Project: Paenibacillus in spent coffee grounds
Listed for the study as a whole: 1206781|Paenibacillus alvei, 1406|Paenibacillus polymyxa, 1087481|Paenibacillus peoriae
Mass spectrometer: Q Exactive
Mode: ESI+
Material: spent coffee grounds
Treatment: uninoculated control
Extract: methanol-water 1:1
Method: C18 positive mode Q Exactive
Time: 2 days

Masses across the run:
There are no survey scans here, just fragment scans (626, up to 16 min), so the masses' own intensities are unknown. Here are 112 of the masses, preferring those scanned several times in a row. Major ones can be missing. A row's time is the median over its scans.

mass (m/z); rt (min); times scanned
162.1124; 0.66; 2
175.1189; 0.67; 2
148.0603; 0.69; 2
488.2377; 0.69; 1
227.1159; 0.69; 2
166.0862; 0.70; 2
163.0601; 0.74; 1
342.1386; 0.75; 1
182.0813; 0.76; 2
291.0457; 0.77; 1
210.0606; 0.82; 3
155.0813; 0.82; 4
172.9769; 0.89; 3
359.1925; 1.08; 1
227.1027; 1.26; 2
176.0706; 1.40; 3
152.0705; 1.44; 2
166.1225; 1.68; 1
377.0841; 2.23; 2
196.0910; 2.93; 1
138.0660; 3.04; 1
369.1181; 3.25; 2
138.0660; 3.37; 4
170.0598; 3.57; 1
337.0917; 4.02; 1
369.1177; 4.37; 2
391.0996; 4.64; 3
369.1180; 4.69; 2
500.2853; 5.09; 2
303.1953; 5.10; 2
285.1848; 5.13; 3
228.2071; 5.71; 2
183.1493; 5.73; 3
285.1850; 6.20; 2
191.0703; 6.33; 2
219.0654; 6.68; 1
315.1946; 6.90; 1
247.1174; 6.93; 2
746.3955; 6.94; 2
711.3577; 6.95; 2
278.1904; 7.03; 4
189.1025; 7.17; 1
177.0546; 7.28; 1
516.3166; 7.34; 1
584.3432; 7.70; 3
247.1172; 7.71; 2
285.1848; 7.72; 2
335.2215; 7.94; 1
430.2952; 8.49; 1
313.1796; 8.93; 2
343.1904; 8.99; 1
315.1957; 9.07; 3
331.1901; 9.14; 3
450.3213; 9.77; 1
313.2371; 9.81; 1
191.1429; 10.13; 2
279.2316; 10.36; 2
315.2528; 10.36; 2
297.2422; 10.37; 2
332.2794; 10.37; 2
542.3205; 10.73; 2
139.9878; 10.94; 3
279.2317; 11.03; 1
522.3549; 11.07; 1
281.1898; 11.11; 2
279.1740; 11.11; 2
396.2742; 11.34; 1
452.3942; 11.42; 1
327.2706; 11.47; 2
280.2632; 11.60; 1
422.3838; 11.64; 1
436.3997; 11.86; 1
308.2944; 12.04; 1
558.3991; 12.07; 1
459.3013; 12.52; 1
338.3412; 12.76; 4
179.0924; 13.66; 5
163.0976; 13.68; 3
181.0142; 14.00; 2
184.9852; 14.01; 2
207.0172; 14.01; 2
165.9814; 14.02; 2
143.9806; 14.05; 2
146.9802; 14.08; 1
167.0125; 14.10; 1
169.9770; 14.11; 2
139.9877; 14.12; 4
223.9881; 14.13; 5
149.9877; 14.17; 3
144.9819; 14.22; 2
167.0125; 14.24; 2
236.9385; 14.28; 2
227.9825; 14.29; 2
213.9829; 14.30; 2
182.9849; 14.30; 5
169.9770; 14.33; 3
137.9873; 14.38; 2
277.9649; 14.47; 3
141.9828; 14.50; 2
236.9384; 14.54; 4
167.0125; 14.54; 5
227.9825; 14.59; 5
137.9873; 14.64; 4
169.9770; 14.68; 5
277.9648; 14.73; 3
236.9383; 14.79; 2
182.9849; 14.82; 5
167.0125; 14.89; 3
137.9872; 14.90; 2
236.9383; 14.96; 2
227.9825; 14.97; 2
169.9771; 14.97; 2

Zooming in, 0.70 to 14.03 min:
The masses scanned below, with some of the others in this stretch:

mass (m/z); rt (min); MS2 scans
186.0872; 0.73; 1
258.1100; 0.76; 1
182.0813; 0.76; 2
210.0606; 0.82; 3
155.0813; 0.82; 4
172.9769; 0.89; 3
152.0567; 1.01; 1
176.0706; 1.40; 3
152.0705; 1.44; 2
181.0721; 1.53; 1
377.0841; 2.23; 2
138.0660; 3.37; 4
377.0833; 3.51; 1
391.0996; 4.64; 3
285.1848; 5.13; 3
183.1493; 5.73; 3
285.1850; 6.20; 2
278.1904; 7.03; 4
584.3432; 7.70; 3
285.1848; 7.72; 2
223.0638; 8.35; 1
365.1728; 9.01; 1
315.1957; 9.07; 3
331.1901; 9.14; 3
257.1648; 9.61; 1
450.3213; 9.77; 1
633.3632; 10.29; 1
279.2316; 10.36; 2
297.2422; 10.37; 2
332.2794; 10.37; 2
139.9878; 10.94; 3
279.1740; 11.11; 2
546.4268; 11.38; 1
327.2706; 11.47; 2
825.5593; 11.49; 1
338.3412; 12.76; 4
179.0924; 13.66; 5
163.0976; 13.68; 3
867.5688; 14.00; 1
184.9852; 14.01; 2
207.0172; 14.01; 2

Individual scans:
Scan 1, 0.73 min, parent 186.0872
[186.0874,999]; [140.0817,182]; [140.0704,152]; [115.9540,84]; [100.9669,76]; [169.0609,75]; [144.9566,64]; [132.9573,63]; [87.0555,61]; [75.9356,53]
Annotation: The ion is C7H12N3O3+.

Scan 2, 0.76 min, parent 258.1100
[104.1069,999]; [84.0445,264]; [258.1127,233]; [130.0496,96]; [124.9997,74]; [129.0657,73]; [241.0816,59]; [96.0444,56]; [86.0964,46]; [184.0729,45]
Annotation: Tentative composition C8H21NO6P+.
Peaks: m/z 84.0445 C4H6NO+; m/z 86.0964 C5H12N+; m/z 96.0444 C5H6NO+; m/z 104.1069 C5H14NO+; m/z 124.9997 C2H6O4P+; m/z 130.0496 C5H8NO3+; m/z 184.0729 C5H15NO4P+ (C3H6O2 lost); m/z 258.1127 precursor

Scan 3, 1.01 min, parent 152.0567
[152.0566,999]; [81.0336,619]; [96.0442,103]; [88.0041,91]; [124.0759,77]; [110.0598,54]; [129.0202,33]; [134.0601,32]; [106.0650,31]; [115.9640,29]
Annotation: The ion is C5H6N5O+.

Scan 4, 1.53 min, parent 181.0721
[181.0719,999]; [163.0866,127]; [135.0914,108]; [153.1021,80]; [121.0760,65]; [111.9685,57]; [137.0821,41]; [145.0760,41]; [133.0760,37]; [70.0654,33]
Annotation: Likely formula C7H8N4O2 ([M+H]+, ion C7H9N4O2+).

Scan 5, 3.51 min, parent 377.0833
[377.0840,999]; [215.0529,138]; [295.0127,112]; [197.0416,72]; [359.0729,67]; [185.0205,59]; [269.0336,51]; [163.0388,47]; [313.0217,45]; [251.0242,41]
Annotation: [M+Na]+ of C16H18O9, probably Chlorogenic Acid, O=C(C=Cc1ccc(O)c(O)c1)OC1CC(O)(C(=O)O)CC(O)C1O. Likely class: Organooxygen compounds.
Ranked candidates for C16H18O9 [M+Na]+: Chlorogenic Acid, O=C(C=Cc1ccc(O)c(O)c1)OC1CC(O)(C(=O)O)CC(O)C1O 0.71; 1-Caffeoylquinic acid, O=C(C=Cc1ccc(O)c(O)c1)OC1(C(=O)O)CC(O)C(O)C(O)C1 0.05; Cryptochlorogenic acid, O=C(C=Cc1ccc(O)c(O)c1)OC1C(O)CC(O)(C(=O)O)CC1O 0.03; other 0.21
Peaks: m/z 163.0388 C9H7O3+ caffeoyl acylium; m/z 185.0205 C9H6NaO3+; m/z 197.0416 C7H10NaO5+; m/z 215.0529 C7H12NaO6+; m/z 359.0729 C16H16NaO8+ (H2O lost); m/z 377.0840 precursor

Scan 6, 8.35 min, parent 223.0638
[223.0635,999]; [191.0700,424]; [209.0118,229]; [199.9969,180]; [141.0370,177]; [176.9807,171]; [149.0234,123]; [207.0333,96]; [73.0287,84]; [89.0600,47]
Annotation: Small ions: 89.0600 C4H9O2+, 73.0287 C3H5O2+. No confident formula. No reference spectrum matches.

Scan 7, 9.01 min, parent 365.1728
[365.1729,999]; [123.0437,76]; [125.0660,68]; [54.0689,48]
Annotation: Tentative composition C21H26NaO4+. This ion alone may not settle the call.

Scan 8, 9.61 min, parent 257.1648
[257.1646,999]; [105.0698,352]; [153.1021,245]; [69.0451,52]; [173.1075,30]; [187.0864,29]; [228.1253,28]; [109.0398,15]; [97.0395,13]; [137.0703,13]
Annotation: Likely formula C16H20N2O ([M+H]+, ion C16H21N2O+).
Peaks: m/z 69.0451 C3H5N2+; m/z 105.0698 C8H9+; m/z 109.0398 C5H5N2O+; m/z 153.1021 C8H13N2O+; m/z 173.1075 C11H13N2+ (C5H8O lost); m/z 187.0864 C11H11N2O+ (C5H10 lost); m/z 257.1646 precursor

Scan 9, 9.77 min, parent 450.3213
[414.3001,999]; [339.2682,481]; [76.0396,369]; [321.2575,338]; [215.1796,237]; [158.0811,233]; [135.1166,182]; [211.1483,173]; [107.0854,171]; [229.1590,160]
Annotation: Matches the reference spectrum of Glycoursodeoxycholic acid. Formula C26H43NO5, ion [M+H]+, structure CC(CCC(=O)NCC(=O)O)C1CCC2C3C(O)CC4CC(O)CCC4(C)C3CCC12C. The spectrum does not separate it from glycodeoxycholic acid (CC(CCC(=O)NCC(=O)O)C1CCC2C3CCC4CC(O)CCC4(C)C3CC(O)C12C). Belongs to Lipids and lipid-like molecules > Steroids and steroid derivatives.
Peaks: m/z 76.0396 C2H6NO2+; m/z 107.0854 C8H11+; m/z 135.1166 C10H15+; m/z 158.0811 C7H12NO3+; m/z 211.1483 C16H19+; m/z 215.1796 C16H23+; m/z 229.1590 C16H21O+; m/z 321.2575 C24H33+; m/z 339.2682 C24H35O+; m/z 414.3001 C26H40NO3+ (2 H2O lost)

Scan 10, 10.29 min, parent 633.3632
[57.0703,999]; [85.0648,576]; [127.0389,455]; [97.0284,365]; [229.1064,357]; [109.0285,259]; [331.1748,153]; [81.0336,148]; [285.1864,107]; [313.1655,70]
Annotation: Tentative composition C35H53O10+.
Peaks: m/z 57.0703 C4H9+; m/z 81.0336 C5H5O+; m/z 85.0648 C5H9O+; m/z 97.0284 C5H5O2+; m/z 109.0285 C6H5O2+; m/z 127.0389 C6H7O3+; m/z 229.1064 C11H17O5+; m/z 313.1655 C16H25O6+; m/z 331.1748 C16H27O7+

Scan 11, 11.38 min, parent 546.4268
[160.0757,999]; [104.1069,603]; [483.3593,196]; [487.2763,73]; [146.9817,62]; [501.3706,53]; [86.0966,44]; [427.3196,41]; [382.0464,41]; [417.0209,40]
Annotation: Likely formula C32H52N2O4 ([M+NH4]+, ion C32H56N3O4+).
Ranked candidates for C32H52N2O4 [M+NH4]+: O=C(O)CCCCCCCCCCCCCCCCCCCCC(=O)NCCc1c[nH]c2ccc(O)cc12 (in silico) 0.22; other 0.78
Peaks: m/z 86.0966 C5H12N+; m/z 104.1069 C5H14NO+; m/z 160.0757 C10H10NO+; m/z 427.3196 C28H43O3+; m/z 483.3593 C30H47N2O3+

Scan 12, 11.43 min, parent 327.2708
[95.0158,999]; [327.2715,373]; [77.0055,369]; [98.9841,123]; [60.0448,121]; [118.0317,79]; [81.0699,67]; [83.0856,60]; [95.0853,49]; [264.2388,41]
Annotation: Small ions: 83.0856 C6H11+, 81.0699 C6H9+, 60.0448 C2H6NO+. No confident formula. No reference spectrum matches.

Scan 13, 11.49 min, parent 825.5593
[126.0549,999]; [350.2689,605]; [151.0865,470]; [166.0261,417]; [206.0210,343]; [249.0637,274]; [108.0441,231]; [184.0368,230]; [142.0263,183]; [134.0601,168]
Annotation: Small ions: 151.0865 C8H11N2O+, 126.0549 C6H8NO2+, 108.0441 C6H6NO+. No confident formula. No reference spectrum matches.

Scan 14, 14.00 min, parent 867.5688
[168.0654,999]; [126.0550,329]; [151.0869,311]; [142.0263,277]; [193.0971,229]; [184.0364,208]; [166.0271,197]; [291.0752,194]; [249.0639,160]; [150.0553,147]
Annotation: Small ions: 168.0654 C8H10NO3+, 151.0869 C8H11N2O+, 126.0550 C6H8NO2+. No confident formula. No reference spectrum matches.

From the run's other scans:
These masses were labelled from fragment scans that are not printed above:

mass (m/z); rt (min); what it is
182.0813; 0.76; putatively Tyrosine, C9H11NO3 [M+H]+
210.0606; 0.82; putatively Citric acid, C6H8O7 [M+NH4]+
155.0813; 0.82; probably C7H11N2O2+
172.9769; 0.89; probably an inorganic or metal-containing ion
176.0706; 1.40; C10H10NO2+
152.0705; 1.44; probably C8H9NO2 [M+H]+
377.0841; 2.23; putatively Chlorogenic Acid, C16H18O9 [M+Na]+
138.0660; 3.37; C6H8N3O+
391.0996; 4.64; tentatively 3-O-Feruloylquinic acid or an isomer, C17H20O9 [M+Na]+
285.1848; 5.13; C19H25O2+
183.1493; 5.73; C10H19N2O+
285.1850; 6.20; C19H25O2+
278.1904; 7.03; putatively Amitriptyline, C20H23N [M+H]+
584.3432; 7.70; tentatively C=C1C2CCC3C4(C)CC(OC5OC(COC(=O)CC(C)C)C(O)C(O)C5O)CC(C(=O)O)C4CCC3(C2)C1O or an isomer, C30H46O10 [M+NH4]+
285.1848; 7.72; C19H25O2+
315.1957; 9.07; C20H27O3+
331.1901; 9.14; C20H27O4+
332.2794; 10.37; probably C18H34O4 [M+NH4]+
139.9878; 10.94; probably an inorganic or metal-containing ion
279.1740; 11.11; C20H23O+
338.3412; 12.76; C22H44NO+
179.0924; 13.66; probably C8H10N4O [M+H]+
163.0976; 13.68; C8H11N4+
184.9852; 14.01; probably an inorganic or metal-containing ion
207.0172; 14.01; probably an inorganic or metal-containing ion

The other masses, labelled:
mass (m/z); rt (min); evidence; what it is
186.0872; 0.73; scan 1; probably C7H12N3O3+
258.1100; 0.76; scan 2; tentatively C8H21NO6P+
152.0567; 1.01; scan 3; probably C5H6N5O+
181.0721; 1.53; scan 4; probably C7H8N4O2 [M+H]+
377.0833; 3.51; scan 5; likely Chlorogenic Acid, C16H18O9 [M+Na]+
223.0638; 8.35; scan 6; not assigned
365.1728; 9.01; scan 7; tentatively C21H26NaO4+
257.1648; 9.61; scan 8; probably C16H20N2O [M+H]+
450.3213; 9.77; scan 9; putatively Glycoursodeoxycholic acid or an isomer, C26H43NO5 [M+H]+
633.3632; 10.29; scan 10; tentatively C35H53O10+
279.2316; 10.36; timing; probably [M+H-2H2O]+ of the molecule that gives 332.2794 (C18H34O4)
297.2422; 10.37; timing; probably [M+H-H2O]+ of the molecule that gives 332.2794 (C18H34O4)
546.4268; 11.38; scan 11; probably C32H52N2O4 [M+NH4]+
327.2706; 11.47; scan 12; not assigned
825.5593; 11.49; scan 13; not assigned
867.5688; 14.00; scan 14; not assigned

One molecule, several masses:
- At 10.37 min, 3 masses probably come from one molecule, C18H34O4: 332.2794 [M+NH4]+, 297.2422 [M+H-H2O]+ and 279.2316 [M+H-2H2O]+.